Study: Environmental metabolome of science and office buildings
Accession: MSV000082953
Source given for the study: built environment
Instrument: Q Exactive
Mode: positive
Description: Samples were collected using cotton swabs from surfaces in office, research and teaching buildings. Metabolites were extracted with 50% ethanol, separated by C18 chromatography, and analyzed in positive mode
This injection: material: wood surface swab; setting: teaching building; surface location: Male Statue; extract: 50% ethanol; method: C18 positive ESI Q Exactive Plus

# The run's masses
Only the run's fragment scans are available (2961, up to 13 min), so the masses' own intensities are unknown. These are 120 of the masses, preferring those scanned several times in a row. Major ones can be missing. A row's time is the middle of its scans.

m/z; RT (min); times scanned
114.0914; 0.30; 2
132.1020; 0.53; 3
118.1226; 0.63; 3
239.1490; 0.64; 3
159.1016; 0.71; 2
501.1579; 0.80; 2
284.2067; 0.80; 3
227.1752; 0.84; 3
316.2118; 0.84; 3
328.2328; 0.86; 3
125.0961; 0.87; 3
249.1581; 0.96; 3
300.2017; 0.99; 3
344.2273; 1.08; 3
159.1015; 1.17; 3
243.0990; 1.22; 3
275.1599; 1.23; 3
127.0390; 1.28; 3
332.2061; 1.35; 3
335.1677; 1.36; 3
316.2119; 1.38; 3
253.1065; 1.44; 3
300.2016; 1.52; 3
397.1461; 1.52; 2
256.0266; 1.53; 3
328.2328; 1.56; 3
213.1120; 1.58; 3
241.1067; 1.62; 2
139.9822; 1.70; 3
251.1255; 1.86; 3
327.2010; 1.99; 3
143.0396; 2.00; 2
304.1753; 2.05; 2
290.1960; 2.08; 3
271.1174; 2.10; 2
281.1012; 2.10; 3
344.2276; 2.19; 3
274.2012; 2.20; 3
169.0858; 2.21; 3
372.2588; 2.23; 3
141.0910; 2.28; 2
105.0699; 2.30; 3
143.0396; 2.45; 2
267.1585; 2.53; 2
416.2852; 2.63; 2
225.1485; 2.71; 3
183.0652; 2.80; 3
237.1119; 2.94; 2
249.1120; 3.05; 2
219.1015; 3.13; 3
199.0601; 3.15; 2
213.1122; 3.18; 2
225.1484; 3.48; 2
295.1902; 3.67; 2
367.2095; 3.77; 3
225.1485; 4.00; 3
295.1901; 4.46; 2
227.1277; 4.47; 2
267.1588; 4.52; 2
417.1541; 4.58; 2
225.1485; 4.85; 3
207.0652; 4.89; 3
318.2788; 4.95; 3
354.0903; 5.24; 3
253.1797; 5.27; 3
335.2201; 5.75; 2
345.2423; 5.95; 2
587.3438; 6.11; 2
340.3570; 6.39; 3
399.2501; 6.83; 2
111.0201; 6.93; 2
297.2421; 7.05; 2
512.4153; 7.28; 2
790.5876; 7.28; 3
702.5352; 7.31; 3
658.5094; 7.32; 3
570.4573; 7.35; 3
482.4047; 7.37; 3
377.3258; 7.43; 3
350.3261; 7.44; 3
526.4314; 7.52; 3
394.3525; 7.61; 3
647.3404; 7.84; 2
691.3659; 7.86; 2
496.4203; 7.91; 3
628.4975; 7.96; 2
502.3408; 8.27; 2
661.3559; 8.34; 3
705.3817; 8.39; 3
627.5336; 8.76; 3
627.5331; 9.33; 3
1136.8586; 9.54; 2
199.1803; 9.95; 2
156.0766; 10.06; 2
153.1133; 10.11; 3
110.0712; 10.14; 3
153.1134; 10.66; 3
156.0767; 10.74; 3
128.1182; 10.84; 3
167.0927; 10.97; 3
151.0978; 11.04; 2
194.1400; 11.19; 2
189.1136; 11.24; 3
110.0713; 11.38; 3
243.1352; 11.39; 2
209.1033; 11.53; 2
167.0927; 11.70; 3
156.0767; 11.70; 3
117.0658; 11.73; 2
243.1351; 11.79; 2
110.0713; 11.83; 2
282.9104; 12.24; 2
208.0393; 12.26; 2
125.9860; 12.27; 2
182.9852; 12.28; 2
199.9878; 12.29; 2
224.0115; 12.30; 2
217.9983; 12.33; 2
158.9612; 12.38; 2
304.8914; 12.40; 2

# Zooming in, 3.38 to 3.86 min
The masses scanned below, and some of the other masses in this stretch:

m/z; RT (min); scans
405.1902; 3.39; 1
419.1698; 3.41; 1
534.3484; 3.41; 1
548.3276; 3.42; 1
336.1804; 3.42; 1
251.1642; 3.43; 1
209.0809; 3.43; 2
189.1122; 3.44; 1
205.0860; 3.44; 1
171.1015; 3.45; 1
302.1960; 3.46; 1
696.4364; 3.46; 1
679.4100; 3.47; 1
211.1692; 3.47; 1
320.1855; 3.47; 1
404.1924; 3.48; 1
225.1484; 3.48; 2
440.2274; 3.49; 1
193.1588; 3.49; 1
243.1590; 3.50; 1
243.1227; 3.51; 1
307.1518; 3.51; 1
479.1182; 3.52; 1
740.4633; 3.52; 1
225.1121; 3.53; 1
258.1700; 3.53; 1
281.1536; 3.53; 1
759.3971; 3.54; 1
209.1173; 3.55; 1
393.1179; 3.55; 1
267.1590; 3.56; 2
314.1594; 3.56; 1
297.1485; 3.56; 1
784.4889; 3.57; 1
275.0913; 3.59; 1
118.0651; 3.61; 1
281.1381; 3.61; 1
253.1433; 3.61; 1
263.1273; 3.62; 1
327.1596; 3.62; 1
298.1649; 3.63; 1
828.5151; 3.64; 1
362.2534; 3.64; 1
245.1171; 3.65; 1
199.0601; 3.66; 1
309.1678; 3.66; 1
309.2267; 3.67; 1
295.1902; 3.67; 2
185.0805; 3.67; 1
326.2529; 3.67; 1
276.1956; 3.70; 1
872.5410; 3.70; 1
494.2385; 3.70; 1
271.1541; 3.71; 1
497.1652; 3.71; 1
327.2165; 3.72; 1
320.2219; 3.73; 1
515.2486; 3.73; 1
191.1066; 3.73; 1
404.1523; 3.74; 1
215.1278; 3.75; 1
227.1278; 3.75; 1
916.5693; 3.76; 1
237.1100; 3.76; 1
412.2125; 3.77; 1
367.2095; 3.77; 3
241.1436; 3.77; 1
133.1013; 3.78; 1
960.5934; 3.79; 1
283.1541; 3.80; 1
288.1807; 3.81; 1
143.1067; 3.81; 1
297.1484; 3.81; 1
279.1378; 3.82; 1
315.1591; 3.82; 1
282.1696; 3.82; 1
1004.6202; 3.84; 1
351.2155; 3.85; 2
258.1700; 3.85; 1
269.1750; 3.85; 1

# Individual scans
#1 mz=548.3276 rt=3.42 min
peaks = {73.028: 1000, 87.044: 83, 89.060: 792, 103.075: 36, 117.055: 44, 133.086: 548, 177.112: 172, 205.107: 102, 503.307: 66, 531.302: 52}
Ion C23H50NO13+, likely [M+NH4]+ of C23H46O13; structure open. Likely class: Carboxylic acids and derivatives.
Peaks:
73.028 = C3H5O2+
87.044 = C4H7O2+
89.060 = C4H9O2+
117.055 = C5H9O3+
133.086 = C6H13O3+
177.112 = C8H17O4+
205.107 = C9H17O5+
503.307 = C22H47O12+ loss of CH3NO
531.302 = C23H47O13+ loss of NH3
Candidates for C23H46O13 [M+NH4]+, with the chance of each:
O=COCCOCCOCCOCCOCCOCCOCCOCCOCCOCCOCCO (in silico), p=20%
none of these, p=80%

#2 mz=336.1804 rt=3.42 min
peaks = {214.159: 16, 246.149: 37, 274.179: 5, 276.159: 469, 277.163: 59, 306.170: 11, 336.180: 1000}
Tentative composition C18H26NO5+.
Peaks:
246.149 = C15H20NO2+ loss of C3H6O3
276.159 = C16H22NO3+ loss of C2H4O2
336.180 = C18H26NO5+ precursor

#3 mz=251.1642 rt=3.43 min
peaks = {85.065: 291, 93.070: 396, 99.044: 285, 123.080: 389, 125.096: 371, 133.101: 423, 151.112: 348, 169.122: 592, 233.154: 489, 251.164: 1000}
Composition C15H23O3+; not identified further.
Peaks:
85.065 = C5H9O+ loss of C10H14O2
93.070 = C7H9+ loss of C8H14O3
99.044 = C5H7O2+ loss of C10H16O
123.080 = C8H11O+ loss of C7H12O2
125.096 = C8H13O+ loss of C7H10O2
133.101 = C10H13+ loss of C5H10O3
151.112 = C10H15O+ loss of C5H8O2
169.122 = C10H17O2+ loss of C5H6O
233.154 = C15H21O2+ loss of H2O
251.164 = C15H23O3+ precursor

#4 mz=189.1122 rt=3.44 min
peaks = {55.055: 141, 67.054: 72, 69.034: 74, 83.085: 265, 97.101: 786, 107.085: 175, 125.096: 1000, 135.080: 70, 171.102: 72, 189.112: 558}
Composition C9H17O4+; not identified further. Likely class: Fatty Acyls. Possibly formed in the source.
Peaks:
55.055 = C4H7+ loss of C5H10O4
67.054 = C5H7+ loss of C4H10O4
69.034 = C4H5O+ loss of C5H12O3
83.085 = C6H11+ loss of C3H6O4
97.101 = C7H13+ loss of C2H4O4
107.085 = C8H11+
125.096 = C8H13O+ loss of CH2O2 + H2O
135.080 = C9H11O+ loss of 3 H2O
171.102 = C9H15O3+ loss of H2O
189.112 = C9H17O4+ precursor

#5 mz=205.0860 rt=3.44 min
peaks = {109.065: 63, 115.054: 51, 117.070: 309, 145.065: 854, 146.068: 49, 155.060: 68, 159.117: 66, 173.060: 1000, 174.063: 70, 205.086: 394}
Composition C12H13O3+; not identified further.
Peaks:
109.065 = C7H9O+ loss of C5H4O2
115.054 = C9H7+ loss of C3H6O3
117.070 = C9H9+ loss of C3H4O3
145.065 = C10H9O+ loss of C2H4O2
173.060 = C11H9O2+ loss of CH4O
205.086 = C12H13O3+ precursor

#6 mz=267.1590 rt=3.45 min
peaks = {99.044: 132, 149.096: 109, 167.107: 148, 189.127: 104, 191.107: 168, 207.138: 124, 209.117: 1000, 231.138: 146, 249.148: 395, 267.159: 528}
Composition C15H23O4+; not identified further.
Peaks:
99.044 = C5H7O2+ loss of C10H16O2
149.096 = C10H13O+ loss of C5H10O3
167.107 = C10H15O2+ loss of C5H8O2
189.127 = C13H17O+ loss of C2H6O3
191.107 = C12H15O2+ loss of C3H8O2
207.138 = C13H19O2+ loss of C2H4O2
209.117 = C12H17O3+ loss of C3H6O
231.138 = C15H19O2+ loss of 2 H2O
249.148 = C15H21O3+ loss of H2O
267.159 = C15H23O4+ precursor

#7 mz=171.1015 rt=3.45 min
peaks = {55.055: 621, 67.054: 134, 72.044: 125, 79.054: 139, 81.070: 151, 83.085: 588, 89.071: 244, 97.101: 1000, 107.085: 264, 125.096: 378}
Composition C9H15O3+; not identified further. Likely class: Lactones.
Peaks:
55.055 = C4H7+ loss of C5H8O3
67.054 = C5H7+ loss of C4H8O3
79.054 = C6H7+ loss of C3H8O3
81.070 = C6H9+ loss of C3H6O3
83.085 = C6H11+ loss of C3H4O3
97.101 = C7H13+ loss of C2H2O3
107.085 = C8H11+ loss of CH2O2 + H2O
125.096 = C8H13O+ loss of CH2O2

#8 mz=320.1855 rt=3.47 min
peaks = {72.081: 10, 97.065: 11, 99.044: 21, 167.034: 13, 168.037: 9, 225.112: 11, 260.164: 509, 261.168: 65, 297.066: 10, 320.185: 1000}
Tentative composition C18H26NO4+.
Peaks:
99.044 = C5H7O2+
260.164 = C16H22NO2+ loss of C2H4O2
320.185 = C18H26NO4+ precursor

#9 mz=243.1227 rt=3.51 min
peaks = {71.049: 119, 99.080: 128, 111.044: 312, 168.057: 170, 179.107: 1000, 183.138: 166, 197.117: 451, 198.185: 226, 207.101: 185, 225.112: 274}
Ion C12H19O5+, likely [M+H]+ of C12H18O5; structure open.
Peaks:
71.049 = C4H7O+ loss of C8H12O4
99.080 = C6H11O+ loss of C6H8O4
111.044 = C6H7O2+ loss of C6H12O3
179.107 = C11H15O2+ loss of CH2O2 + H2O
197.117 = C11H17O3+ loss of CH2O2
207.101 = C12H15O3+ loss of 2 H2O
225.112 = C12H17O4+ loss of H2O

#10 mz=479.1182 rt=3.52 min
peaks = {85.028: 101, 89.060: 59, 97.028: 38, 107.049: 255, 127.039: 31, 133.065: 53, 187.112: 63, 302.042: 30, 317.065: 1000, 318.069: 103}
Level 3: C22H22O12 | [M+H]+ | Isorhamnetin-3-O-glucoside or isomer | COc1cc(-c2oc3cc(O)cc(O)c3c(=O)c2OC2OC(CO)C(O)C(O)C2O)ccc1O Ambiguous: Rhamnetin 3-galactoside (COc1cc(O)c2c(=O)c(OC3OC(CO)C(O)C(O)C3O)c(-c3ccc(O)c(O)c3)oc2c1) fits too. (Flavonoids).
Peaks:
85.028 = C4H5O2+
97.028 = C5H5O2+
127.039 = C6H7O3+
317.065 = C16H13O7+ loss of C6H10O5

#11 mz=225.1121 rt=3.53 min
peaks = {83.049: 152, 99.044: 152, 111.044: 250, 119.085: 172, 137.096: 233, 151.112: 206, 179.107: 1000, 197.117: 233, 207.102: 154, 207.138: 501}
Comes out with scan 9, and together they fit one molecule, C12H18O5, as [M+H]+ there and [M+H-H2O]+ here. So this ion is probably C12H17O4+.
Peaks:
83.049 = C5H7O+ loss of C7H10O3
99.044 = C5H7O2+ loss of C7H10O2
111.044 = C6H7O2+ loss of C6H10O2
119.085 = C9H11+ loss of C3H6O4
137.096 = C9H13O+ loss of C3H4O3
151.112 = C10H15O+ loss of C2H2O3
179.107 = C11H15O2+ loss of CH2O2
197.117 = C11H17O3+ loss of CO
207.102 = C12H15O3+ loss of H2O

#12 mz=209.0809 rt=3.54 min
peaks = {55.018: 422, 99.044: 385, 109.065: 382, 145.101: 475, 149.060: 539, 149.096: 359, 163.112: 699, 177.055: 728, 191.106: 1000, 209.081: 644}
Ion C11H13O4+, likely [M+H]+ of C11H12O4; structure open.
Peaks:
55.018 = C3H3O+ loss of C8H10O3
99.044 = C5H7O2+ loss of C6H6O2
109.065 = C7H9O+ loss of C4H4O3
149.060 = C9H9O2+ loss of C2H4O2
177.055 = C10H9O3+ loss of CH4O
209.081 = C11H13O4+ precursor
Candidates for C11H14O5 [M+H-H2O]+, with the chance of each:
Genipin, COC(=O)C1=COC(O)C2C(CO)=CCC12, p=12%
none of these, p=88%

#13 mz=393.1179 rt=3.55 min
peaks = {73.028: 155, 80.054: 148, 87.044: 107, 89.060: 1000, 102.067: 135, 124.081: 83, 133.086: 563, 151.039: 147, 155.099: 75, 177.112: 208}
Level 4: C19H20O9 | [M+H]+.
Peaks:
73.028 = C3H5O2+
87.044 = C4H7O2+
89.060 = C4H9O2+
133.086 = C6H13O3+
151.039 = C8H7O3+

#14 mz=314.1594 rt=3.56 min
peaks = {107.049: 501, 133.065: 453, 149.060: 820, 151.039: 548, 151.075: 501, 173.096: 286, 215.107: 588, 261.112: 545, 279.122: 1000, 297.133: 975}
Ion C15H24NO6+, likely [M+NH4]+ of C15H20O6; structure open.
Peaks:
107.049 = C7H7O+
133.065 = C9H9O+ loss of C6H15NO5
149.060 = C9H9O2+ loss of C6H15NO4
151.039 = C8H7O3+ loss of C7H17NO3
151.075 = C9H11O2+ loss of C6H13NO4
173.096 = C12H13O+
215.107 = C14H15O2+
261.112 = C15H17O4+ loss of 2 H2O + NH3
279.122 = C15H19O5+ loss of H2O + NH3
297.133 = C15H21O6+ loss of NH3

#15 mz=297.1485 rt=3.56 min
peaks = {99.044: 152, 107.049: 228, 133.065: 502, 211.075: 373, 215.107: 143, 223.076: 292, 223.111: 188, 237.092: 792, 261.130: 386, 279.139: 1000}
Ion C19H21O3+, likely [M+H]+ of C19H20O3; structure open.
Peaks:
99.044 = C5H7O2+ loss of C14H14O
107.049 = C7H7O+ loss of C12H14O2
133.065 = C9H9O+ loss of C10H12O2
211.075 = C14H11O2+ loss of C5H10O
215.107 = C14H15O2+ loss of C5H6O
223.076 = C15H11O2+ loss of C4H10O
223.111 = C16H15O+ loss of C3H6O2
279.139 = C19H19O2+ loss of H2O

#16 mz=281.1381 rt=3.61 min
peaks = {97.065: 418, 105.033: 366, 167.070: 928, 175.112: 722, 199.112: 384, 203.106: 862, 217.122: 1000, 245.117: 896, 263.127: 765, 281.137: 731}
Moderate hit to Artemisitene, C=C1C(=O)OC2OC3(C)CCC4C(C)CCC1C24OO3; C15H20O5 as [M+H]+. The formula is firmer than the structure. Belongs to Lipids and lipid-like molecules > Prenol lipids.
Peaks:
175.112 = C12H15O+ loss of C3H6O4
199.112 = C14H15O+
203.106 = C13H15O2+ loss of C2H6O3
217.122 = C14H17O2+ loss of CH2O2 + H2O
245.117 = C15H17O3+ loss of 2 H2O
263.127 = C15H19O4+ loss of H2O
281.137 = C15H21O5+ precursor

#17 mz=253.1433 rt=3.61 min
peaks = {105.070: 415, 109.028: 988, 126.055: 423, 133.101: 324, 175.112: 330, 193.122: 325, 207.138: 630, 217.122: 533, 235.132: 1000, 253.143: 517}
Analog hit: artemisinin | CC1CCC2C(C)C(=O)OC3OC4(C)CCC1C32OO4 | [M+H-H2O]+ | delta -12.0000 | -C. That gives C14H21O4+. The link is tentative.
Peaks:
105.070 = C8H9+ loss of C6H12O4
133.101 = C10H13+ loss of C4H8O4
175.112 = C12H15O+ loss of C2H6O3
193.122 = C12H17O2+ loss of C2H4O2
207.138 = C13H19O2+ loss of CH2O2
217.122 = C14H17O2+ loss of 2 H2O
235.132 = C14H19O3+ loss of H2O
253.143 = C14H21O4+ precursor

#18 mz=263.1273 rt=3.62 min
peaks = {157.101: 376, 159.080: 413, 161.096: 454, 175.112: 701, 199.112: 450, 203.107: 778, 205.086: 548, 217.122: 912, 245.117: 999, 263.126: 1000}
Elutes with scan 16, and together they fit one molecule, C15H20O5, as [M+H]+ there and [M+H-H2O]+ here. So this ion is probably C15H19O4+.
Peaks:
157.101 = C12H13+ loss of C3H6O4
159.080 = C11H11O+ loss of C4H8O3
161.096 = C11H13O+ loss of C4H6O3
175.112 = C12H15O+ loss of C3H4O3
199.112 = C14H15O+ loss of CH2O2 + H2O
203.107 = C13H15O2+ loss of C2H4O2
205.086 = C12H13O3+ loss of C3H6O
217.122 = C14H17O2+ loss of CH2O2
245.117 = C15H17O3+ loss of H2O
263.126 = C15H19O4+ precursor

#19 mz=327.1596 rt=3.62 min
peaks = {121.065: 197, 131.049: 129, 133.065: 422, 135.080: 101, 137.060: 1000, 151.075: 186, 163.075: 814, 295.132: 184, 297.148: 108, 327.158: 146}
Composition C20H23O4+; not identified further.
Peaks:
121.065 = C8H9O+
131.049 = C9H7O+ loss of C11H16O3
133.065 = C9H9O+ loss of C11H14O3
135.080 = C9H11O+ loss of C11H12O3
137.060 = C8H9O2+ loss of C12H14O2
151.075 = C9H11O2+ loss of C11H12O2
163.075 = C10H11O2+ loss of C10H12O2
295.132 = C19H19O3+ loss of CH4O
297.148 = C19H21O3+ loss of CH2O
327.158 = C20H23O4+ precursor

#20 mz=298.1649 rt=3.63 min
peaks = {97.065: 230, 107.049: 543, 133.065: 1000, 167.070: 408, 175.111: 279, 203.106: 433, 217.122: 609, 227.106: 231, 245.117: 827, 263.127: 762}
Appears at about the same time as scan 16, and the two masses fit one molecule, C15H20O5, as [M+H]+ there and [M+NH4]+ here. So this ion is probably C15H24NO5+.
Peaks:
97.065 = C6H9O+
107.049 = C7H7O+ loss of C8H17NO4
133.065 = C9H9O+ loss of C6H15NO4
167.070 = C9H11O3+ loss of C6H13NO2
175.111 = C12H15O+ loss of C3H9NO4
203.106 = C13H15O2+
217.122 = C14H17O2+
227.106 = C15H15O2+
245.117 = C15H17O3+ loss of 2 H2O + NH3
263.127 = C15H19O4+ loss of H2O + NH3

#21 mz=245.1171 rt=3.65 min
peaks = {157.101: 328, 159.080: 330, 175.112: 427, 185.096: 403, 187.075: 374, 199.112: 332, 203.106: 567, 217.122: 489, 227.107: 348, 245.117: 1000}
Comes out with scan 16, and the two masses fit one molecule, C15H20O5, as [M+H]+ there and [M+H-2H2O]+ here. The ion is then C15H17O3+.
Peaks:
157.101 = C12H13+ loss of C3H4O3
159.080 = C11H11O+ loss of C4H6O2
175.112 = C12H15O+ loss of C3H2O2
185.096 = C13H13O+ loss of C2H4O2
187.075 = C12H11O2+ loss of C3H6O
199.112 = C14H15O+ loss of CH2O2
203.106 = C13H15O2+ loss of C2H2O
217.122 = C14H17O2+ loss of CO
227.107 = C15H15O2+ loss of H2O
245.117 = C15H17O3+ precursor

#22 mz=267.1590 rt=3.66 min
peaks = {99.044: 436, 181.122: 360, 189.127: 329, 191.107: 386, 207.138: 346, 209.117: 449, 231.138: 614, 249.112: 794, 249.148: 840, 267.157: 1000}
Composition C15H23O4+; not identified further.
Peaks:
99.044 = C5H7O2+ loss of C10H16O2
181.122 = C11H17O2+ loss of C4H6O2
189.127 = C13H17O+ loss of C2H6O3
191.107 = C12H15O2+ loss of C3H8O2
207.138 = C13H19O2+ loss of C2H4O2
209.117 = C12H17O3+ loss of C3H6O
231.138 = C15H19O2+ loss of 2 H2O
249.148 = C15H21O3+ loss of H2O
267.157 = C15H23O4+ precursor
Candidates, with the chance of each:
Dihydroartemisinin, CC1CCC2C(C)C(O)OC3OC4(C)CCC1C32OO4 as [M+H-H2O]+, p=20%
CC1=COC2OC3(C)CCC4C(C)CCC1C24OO3 as [M+H]+, p=20%
Deoxyartemisinin, CC1CCC2C(C)C(=O)OC3OC4(C)CCC1C32O4 as [M+H]+, p=4%
CC1C2CCCC3CCC4(C)OOC32C(O4)OC1(C)O as [M+H-H2O]+, p=3%
none of these, p=53%

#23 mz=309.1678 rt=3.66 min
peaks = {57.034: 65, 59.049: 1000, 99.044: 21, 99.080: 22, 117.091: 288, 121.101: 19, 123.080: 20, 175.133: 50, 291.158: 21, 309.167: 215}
Composition C15H26NaO5+; not identified further. Possibly formed in the source.
Peaks:
57.034 = C3H5O+
59.049 = C3H7O+
117.091 = C6H13O2+ loss of C9H13NaO3
175.133 = C9H19O3+ loss of C6H7NaO2
309.167 = C15H26NaO5+ precursor

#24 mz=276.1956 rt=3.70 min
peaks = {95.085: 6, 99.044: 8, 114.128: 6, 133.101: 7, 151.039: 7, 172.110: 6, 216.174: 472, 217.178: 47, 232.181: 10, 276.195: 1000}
Composition C17H26NO2+; not identified further.
Peaks:
216.174 = C15H22N+ loss of C2H4O2
276.195 = C17H26NO2+ precursor

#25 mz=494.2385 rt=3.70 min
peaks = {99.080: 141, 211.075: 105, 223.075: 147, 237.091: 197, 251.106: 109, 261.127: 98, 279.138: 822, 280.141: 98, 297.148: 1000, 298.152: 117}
Ion C25H36NO9+, likely [M+NH4]+ of C25H32O9; structure open.
Peaks:
99.080 = C6H11O+
211.075 = C14H11O2+
223.075 = C15H11O2+
237.091 = C16H13O2+
251.106 = C17H15O2+
261.127 = C19H17O+
297.148 = C19H21O3+ loss of C6H15NO6

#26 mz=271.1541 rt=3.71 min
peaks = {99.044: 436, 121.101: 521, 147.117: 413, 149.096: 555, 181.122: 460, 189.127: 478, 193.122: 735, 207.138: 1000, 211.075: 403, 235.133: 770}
Composition C14H23O5+; not identified further.
Peaks:
99.044 = C5H7O2+ loss of C9H16O3
121.101 = C9H13+ loss of C5H10O5
147.117 = C11H15+ loss of C3H8O5
149.096 = C10H13O+ loss of C4H10O4
181.122 = C11H17O2+ loss of C3H6O3
189.127 = C13H17O+
193.122 = C12H17O2+ loss of C2H6O3
207.138 = C13H19O2+ loss of CH2O2 + H2O
235.133 = C14H19O3+ loss of 2 H2O

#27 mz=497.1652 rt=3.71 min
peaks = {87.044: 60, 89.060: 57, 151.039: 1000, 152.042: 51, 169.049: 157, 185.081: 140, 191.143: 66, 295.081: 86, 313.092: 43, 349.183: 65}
Composition C23H29O12+; not identified further. Likely class: Tannins.
Peaks:
87.044 = C4H7O2+
89.060 = C4H9O2+
151.039 = C8H7O3+
169.049 = C8H9O4+
185.081 = C9H13O4+
191.143 = C13H19O+
295.081 = C14H15O7+
313.092 = C14H17O8+ loss of C9H12O4

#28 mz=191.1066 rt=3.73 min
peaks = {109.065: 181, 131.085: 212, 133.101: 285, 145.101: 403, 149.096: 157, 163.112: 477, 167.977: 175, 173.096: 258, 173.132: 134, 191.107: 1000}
Composition C12H15O2+; not identified further.
Peaks:
109.065 = C7H9O+ loss of C5H6O
131.085 = C10H11+ loss of C2H4O2
133.101 = C10H13+ loss of C2H2O2
145.101 = C11H13+ loss of CH2O2
149.096 = C10H13O+ loss of C2H2O
163.112 = C11H15O+ loss of CO
173.096 = C12H13O+ loss of H2O
191.107 = C12H15O2+ precursor

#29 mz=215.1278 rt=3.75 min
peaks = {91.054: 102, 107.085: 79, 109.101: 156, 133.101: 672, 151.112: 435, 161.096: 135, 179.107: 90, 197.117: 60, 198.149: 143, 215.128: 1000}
A weak lead: FA 11:2;O2, C11H18O4, [M+H]+.
Peaks:
91.054 = C7H7+
107.085 = C8H11+ loss of C3H8O4
109.101 = C8H13+ loss of C3H6O4
133.101 = C10H13+
151.112 = C10H15O+ loss of CH2O2 + H2O
161.096 = C11H13O+ loss of 3 H2O
179.107 = C11H15O2+ loss of 2 H2O
197.117 = C11H17O3+ loss of H2O
215.128 = C11H19O4+ precursor

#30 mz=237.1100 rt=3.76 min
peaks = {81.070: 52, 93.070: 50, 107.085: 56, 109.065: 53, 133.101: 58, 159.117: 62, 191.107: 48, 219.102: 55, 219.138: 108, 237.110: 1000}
Comes out with scan 29, and together they fit one molecule, C11H18O4, as [M+H]+ there and [M+Na]+ here. That would make the ion C11H18NaO4+.
Peaks:
81.070 = C6H9+ loss of C5H9NaO4
93.070 = C7H9+ loss of C4H9NaO4
107.085 = C8H11+ loss of C3H7NaO4
109.065 = C7H9O+ loss of C4H9NaO3
133.101 = C10H13+
237.110 = C11H18NaO4+ precursor

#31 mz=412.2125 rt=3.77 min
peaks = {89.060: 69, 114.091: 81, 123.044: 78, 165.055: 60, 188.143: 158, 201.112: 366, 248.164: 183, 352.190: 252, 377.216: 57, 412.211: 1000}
Mass differences fit C2H4O2 to 352.190. Small ions: 123.044 C7H7O2+, 114.091 C6H12NO+, 89.060 C4H9O2+. Possible markers: 89.060 (polyethylene glycol unit). Formula candidates: C24H30NO5+, score 0.30.

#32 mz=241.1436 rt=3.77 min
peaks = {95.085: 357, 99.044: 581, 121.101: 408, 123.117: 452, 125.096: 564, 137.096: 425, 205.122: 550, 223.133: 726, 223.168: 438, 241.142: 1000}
Ion C13H21O4+, likely [M+H]+ of C13H20O4; structure open.
Peaks:
95.085 = C7H11+ loss of C6H10O4
99.044 = C5H7O2+ loss of C8H14O2
121.101 = C9H13+ loss of C4H8O4
123.117 = C9H15+ loss of C4H6O4
125.096 = C8H13O+ loss of C5H8O3
137.096 = C9H13O+ loss of C4H8O3
205.122 = C13H17O2+ loss of 2 H2O
223.133 = C13H19O3+ loss of H2O
241.142 = C13H21O4+ precursor

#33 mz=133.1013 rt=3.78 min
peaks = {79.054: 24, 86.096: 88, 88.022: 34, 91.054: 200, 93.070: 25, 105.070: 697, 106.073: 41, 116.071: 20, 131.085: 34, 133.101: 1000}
Mass differences fit C2H4 to 105.070, C3H6 to 91.054. Small ions: 105.070 C8H9+, 91.054 C7H7+. Possible markers: 91.054 (benzyl or tropylium).

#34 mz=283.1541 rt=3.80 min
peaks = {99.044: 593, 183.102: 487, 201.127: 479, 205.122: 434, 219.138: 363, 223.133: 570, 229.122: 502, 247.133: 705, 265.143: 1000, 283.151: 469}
Composition C15H23O5+; not identified further.
Peaks:
99.044 = C5H7O2+ loss of C10H16O3
183.102 = C10H15O3+ loss of C5H8O2
201.127 = C14H17O+
205.122 = C13H17O2+ loss of C2H6O3
219.138 = C14H19O2+ loss of CH2O2 + H2O
223.133 = C13H19O3+ loss of C2H4O2
229.122 = C15H17O2+ loss of 3 H2O
247.133 = C15H19O3+ loss of 2 H2O
265.143 = C15H21O4+ loss of H2O
283.151 = C15H23O5+ precursor

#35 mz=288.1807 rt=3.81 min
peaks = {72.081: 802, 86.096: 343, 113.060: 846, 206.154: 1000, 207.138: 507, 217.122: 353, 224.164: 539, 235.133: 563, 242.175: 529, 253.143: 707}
Composition C14H26NO5+; not identified further.
Peaks:
72.081 = C4H10N+
86.096 = C5H12N+
113.060 = C6H9O2+ loss of C8H17NO3
206.154 = C13H20NO+
207.138 = C13H19O2+
217.122 = C14H17O2+
224.164 = C13H22NO2+ loss of CH2O2 + H2O
235.133 = C14H19O3+ loss of 2 H2O + NH3
242.175 = C13H24NO3+ loss of CH2O2
253.143 = C14H21O4+ loss of H2O + NH3

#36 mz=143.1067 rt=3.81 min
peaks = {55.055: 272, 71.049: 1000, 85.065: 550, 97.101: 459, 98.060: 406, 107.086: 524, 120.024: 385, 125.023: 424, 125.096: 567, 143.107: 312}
Composition C8H15O2+; not identified further.
Peaks:
55.055 = C4H7+ loss of C4H8O2
71.049 = C4H7O+ loss of C4H8O
85.065 = C5H9O+ loss of C3H6O
97.101 = C7H13+ loss of CH2O2
107.086 = C8H11+ loss of 2 H2O
125.096 = C8H13O+ loss of H2O
143.107 = C8H15O2+ precursor

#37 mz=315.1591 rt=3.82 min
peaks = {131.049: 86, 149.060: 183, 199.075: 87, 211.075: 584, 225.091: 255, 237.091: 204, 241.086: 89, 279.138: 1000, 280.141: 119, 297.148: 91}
Composition C19H23O4+; not identified further.
Peaks:
131.049 = C9H7O+ loss of C10H16O3
149.060 = C9H9O2+ loss of C10H14O2
199.075 = C13H11O2+ loss of C6H12O2
211.075 = C14H11O2+ loss of C5H12O2
225.091 = C15H13O2+ loss of C4H10O2
237.091 = C16H13O2+
241.086 = C15H13O3+ loss of C4H10O
279.138 = C19H19O2+ loss of 2 H2O
297.148 = C19H21O3+ loss of H2O

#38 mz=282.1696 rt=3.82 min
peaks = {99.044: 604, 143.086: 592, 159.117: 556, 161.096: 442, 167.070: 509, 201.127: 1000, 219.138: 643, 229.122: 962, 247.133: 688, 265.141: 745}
Ion C15H24NO4+, likely [M+NH4]+ of C15H20O4; structure open.
Peaks:
99.044 = C5H7O2+ loss of C10H17NO2
143.086 = C11H11+
159.117 = C12H15+ loss of C3H9NO4
161.096 = C11H13O+ loss of C4H11NO3
167.070 = C9H11O3+ loss of C6H13NO
201.127 = C14H17O+
219.138 = C14H19O2+ loss of CH5NO2
229.122 = C15H17O2+ loss of 2 H2O + NH3
247.133 = C15H19O3+ loss of H2O + NH3
Candidates for C15H20O4 [M+NH4]+, with the chance of each:
Burrodin, C=C1C(=O)OC2CC(C)C3C(O)CC(=O)C3(C)CC12, p=5%
C=C1C(=O)OC(C=C(C)CCC=O)C1CCC(C)=O, p=5%
none of these, p=90%

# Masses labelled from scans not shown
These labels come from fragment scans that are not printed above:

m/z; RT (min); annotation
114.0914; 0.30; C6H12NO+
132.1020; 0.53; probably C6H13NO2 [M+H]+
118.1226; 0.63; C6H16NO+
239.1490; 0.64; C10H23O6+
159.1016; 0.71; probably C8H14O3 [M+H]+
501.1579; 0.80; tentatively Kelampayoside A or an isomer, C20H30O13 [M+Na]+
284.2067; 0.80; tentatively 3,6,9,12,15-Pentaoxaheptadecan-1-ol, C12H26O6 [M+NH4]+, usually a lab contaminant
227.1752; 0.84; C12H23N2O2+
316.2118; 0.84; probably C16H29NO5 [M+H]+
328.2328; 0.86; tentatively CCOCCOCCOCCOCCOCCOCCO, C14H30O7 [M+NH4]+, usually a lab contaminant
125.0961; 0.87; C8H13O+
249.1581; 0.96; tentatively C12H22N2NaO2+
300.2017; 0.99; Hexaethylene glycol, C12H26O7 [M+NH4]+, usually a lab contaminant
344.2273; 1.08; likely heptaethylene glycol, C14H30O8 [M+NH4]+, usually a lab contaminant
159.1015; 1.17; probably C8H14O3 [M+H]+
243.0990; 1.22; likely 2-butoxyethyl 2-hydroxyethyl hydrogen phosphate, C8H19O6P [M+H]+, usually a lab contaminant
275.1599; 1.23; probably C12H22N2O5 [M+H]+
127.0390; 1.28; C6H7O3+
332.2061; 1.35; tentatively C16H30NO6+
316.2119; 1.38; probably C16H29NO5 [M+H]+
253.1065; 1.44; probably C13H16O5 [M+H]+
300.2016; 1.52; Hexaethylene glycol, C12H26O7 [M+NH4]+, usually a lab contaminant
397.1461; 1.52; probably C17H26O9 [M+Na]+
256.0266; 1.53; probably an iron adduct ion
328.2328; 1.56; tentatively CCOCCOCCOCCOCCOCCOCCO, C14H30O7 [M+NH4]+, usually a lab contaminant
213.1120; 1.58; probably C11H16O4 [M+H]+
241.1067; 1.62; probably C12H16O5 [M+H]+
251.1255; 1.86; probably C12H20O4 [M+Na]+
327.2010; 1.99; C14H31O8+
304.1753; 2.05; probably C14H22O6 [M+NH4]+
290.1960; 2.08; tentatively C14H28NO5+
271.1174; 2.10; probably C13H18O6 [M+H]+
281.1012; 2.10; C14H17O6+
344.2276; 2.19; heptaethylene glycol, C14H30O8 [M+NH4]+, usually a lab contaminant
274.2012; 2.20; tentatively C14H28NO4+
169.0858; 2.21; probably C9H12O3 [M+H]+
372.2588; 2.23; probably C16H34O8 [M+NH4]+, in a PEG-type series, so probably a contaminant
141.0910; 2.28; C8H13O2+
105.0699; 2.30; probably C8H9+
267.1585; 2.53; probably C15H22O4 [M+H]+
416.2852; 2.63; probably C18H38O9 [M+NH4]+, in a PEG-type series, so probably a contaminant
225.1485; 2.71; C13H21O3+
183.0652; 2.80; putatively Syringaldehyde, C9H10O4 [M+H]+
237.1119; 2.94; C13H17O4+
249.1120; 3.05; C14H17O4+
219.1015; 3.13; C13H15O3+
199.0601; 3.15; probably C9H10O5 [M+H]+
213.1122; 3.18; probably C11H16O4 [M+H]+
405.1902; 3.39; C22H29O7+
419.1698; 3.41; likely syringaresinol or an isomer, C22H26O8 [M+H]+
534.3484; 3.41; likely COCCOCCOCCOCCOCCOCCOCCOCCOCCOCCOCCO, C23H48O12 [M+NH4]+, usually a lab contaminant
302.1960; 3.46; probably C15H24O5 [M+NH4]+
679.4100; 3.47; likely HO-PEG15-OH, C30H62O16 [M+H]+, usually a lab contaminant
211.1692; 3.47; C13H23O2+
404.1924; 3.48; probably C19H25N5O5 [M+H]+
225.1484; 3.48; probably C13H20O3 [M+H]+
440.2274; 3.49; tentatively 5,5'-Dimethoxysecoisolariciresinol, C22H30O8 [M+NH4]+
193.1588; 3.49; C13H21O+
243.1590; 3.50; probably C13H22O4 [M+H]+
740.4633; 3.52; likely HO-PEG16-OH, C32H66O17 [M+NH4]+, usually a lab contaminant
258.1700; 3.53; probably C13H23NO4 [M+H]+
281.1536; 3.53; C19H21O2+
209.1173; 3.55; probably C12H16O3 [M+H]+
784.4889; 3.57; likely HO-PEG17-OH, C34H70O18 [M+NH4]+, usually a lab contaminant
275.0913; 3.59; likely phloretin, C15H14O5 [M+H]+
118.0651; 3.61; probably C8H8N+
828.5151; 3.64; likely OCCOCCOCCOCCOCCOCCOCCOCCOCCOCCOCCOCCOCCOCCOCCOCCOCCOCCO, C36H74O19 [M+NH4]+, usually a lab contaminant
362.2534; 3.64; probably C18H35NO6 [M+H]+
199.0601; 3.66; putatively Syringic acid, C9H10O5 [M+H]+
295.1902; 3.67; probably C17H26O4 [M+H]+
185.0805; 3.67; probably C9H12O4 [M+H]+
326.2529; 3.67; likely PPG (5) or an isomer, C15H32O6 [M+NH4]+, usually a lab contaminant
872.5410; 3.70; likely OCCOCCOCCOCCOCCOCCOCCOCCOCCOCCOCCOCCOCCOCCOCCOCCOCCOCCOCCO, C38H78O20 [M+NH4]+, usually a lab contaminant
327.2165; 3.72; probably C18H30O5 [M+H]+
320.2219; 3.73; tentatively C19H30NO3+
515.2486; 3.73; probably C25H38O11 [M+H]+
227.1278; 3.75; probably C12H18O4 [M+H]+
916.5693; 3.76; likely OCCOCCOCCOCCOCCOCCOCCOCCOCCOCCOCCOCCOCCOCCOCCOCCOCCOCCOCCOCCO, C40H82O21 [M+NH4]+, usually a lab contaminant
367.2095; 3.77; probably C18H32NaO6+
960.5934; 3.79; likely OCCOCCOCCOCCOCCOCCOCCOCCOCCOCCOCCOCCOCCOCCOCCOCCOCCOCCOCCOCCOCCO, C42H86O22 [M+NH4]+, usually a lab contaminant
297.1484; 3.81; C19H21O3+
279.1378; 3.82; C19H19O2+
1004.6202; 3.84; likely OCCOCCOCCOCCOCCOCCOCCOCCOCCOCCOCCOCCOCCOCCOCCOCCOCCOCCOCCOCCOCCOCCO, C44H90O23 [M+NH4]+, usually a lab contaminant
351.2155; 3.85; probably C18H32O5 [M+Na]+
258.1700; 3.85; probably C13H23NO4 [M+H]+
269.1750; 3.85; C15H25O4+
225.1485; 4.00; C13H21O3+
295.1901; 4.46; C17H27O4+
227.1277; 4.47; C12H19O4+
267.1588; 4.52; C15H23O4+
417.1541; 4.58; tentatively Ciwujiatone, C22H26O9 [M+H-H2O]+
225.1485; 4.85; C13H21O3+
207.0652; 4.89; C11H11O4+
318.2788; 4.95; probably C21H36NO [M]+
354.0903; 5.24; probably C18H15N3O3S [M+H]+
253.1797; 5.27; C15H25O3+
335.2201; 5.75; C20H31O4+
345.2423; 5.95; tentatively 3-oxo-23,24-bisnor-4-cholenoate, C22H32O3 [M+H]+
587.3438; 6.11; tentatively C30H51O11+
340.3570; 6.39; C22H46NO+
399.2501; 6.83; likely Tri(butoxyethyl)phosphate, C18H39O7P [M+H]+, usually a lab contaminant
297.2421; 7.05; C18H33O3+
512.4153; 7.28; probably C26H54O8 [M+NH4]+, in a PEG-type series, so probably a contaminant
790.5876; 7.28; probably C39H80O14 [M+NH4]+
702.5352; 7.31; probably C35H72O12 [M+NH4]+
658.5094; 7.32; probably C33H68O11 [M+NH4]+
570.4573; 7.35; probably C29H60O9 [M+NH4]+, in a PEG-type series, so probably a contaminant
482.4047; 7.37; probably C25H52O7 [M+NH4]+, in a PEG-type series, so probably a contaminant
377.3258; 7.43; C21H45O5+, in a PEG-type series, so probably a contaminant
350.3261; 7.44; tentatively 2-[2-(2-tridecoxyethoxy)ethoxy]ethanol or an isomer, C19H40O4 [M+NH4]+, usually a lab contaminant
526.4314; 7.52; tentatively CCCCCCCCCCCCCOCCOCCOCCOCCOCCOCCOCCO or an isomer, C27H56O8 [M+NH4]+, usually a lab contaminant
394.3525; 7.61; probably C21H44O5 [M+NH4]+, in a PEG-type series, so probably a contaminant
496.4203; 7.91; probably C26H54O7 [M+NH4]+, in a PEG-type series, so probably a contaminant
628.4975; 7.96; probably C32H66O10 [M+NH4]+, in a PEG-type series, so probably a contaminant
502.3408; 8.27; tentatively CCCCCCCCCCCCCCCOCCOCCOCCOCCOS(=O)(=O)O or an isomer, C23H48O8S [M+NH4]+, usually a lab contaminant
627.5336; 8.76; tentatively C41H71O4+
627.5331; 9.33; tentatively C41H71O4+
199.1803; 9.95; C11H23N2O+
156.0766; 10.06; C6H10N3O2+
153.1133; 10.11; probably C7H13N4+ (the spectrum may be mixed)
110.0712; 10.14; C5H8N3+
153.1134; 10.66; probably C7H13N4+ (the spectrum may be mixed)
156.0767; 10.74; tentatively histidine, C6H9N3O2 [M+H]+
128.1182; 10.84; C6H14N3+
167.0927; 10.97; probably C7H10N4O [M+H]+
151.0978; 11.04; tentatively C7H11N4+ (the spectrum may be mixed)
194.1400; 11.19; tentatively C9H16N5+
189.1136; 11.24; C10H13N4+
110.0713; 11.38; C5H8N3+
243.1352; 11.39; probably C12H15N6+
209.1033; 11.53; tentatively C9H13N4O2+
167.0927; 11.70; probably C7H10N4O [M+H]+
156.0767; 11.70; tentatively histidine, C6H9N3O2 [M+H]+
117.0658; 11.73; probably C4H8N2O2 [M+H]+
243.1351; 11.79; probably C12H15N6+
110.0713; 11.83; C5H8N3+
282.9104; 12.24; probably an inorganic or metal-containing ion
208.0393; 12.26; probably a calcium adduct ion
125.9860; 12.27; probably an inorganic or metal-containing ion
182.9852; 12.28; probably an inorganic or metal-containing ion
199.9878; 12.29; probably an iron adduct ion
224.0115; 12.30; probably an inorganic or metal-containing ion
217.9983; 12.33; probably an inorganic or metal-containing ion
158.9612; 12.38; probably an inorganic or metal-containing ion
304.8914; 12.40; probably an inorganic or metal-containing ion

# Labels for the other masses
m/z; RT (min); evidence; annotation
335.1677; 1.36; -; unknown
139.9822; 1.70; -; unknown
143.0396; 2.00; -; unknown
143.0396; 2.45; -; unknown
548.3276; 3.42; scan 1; probably C23H46O13 [M+NH4]+
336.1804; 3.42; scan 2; tentatively C18H26NO5+
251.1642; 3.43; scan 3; C15H23O3+
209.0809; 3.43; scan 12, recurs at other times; probably C11H12O4 [M+H]+ (perhaps background, or a peak's tail)
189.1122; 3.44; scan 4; C9H17O4+
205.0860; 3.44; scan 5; C12H13O3+
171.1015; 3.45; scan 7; C9H15O3+
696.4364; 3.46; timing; probably [M+NH4]+ of the molecule that gives 679.4100 (likely HO-PEG15-OH), usually a lab contaminant
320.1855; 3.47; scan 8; tentatively C18H26NO4+
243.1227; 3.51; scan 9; probably C12H18O5 [M+H]+
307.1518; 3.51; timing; probably [M+Na]+ of the molecule that gives 302.1960 (C15H24O5)
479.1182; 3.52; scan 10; tentatively Isorhamnetin-3-O-glucoside or an isomer, C22H22O12 [M+H]+
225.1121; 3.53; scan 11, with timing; probably [M+H-H2O]+ of the molecule that gives 243.1227 (C12H18O5)
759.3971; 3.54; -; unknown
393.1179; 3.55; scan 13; probably C19H20O9 [M+H]+
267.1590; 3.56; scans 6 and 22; C15H23O4+
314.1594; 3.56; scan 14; probably C15H20O6 [M+NH4]+
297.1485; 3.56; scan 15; probably C19H20O3 [M+H]+
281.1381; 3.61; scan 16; tentatively Artemisitene or an isomer, C15H20O5 [M+H]+
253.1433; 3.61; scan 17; C14H21O4+
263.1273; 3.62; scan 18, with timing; probably [M+H-H2O]+ of the molecule that gives 281.1381 (tentatively Artemisitene or an isomer)
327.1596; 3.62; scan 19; C20H23O4+
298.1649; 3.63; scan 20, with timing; probably [M+NH4]+ of the molecule that gives 281.1381 (tentatively Artemisitene or an isomer)
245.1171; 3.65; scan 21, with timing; probably [M+H-2H2O]+ of the molecule that gives 281.1381 (tentatively Artemisitene or an isomer)
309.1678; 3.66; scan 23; probably C15H26NaO5+
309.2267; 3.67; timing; probably [M+H]+ of the molecule that gives 326.2529 (likely PPG (5) or an isomer), usually a lab contaminant
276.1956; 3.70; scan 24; C17H26NO2+
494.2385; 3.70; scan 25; probably C25H32O9 [M+NH4]+
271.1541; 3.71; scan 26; C14H23O5+
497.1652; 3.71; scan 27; C23H29O12+
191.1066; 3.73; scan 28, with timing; probably [M+H-2H2O]+ of the molecule that gives 227.1278 (C12H18O4)
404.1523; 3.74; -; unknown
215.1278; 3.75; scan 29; tentatively FA 11:2;O2, C11H18O4 [M+H]+
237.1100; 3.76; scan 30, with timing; probably [M+Na]+ of the molecule that gives 215.1278 (tentatively FA 11:2;O2)
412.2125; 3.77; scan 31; unknown
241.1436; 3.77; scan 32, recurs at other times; probably C13H20O4 [M+H]+ (perhaps background, or a peak's tail)
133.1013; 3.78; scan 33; unknown
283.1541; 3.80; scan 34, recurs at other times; C15H23O5+ (perhaps background, or a peak's tail)
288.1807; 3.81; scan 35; C14H26NO5+
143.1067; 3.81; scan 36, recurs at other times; C8H15O2+ (perhaps background, or a peak's tail)
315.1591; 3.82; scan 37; C19H23O4+
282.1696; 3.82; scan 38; probably C15H20O4 [M+NH4]+
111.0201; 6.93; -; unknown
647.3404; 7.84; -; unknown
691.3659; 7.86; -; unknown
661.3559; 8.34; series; likely a PEG-type polymer or detergent, one of a series with steps of C2H4O
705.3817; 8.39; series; likely a PEG-type polymer or detergent, one of a series with steps of C2H4O
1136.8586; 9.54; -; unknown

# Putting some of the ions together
- At 3.46 min, 2 masses probably come from one molecule, C15H24O5: 302.1960 [M+NH4]+ and 307.1518 [M+Na]+.
- At 3.47 min, 2 masses probably come from one molecule, likely HO-PEG15-OH (C30H62O16), usually a lab contaminant: 679.4100 [M+H]+ and 696.4364 [M+NH4]+.
- At 3.51 min, 2 masses probably come from one molecule, C12H18O5: 243.1227 [M+H]+ and 225.1121 [M+H-H2O]+.
- At 3.61 min, 4 masses probably come from one molecule, tentatively Artemisitene or an isomer (C15H20O5): 281.1381 [M+H]+, 298.1649 [M+NH4]+, 263.1273 [M+H-H2O]+ and 245.1171 [M+H-2H2O]+.
- At 3.67 min, 2 masses probably come from one molecule, likely PPG (5) or an isomer (C15H32O6), usually a lab contaminant: 326.2529 [M+NH4]+ and 309.2267 [M+H]+.
- At 3.75 min, 2 masses probably come from one molecule, tentatively FA 11:2;O2 (C11H18O4): 215.1278 [M+H]+ and 237.1100 [M+Na]+.
- At 3.75 min, 2 masses probably come from one molecule, C12H18O4: 227.1278 [M+H]+ and 191.1066 [M+H-2H2O]+.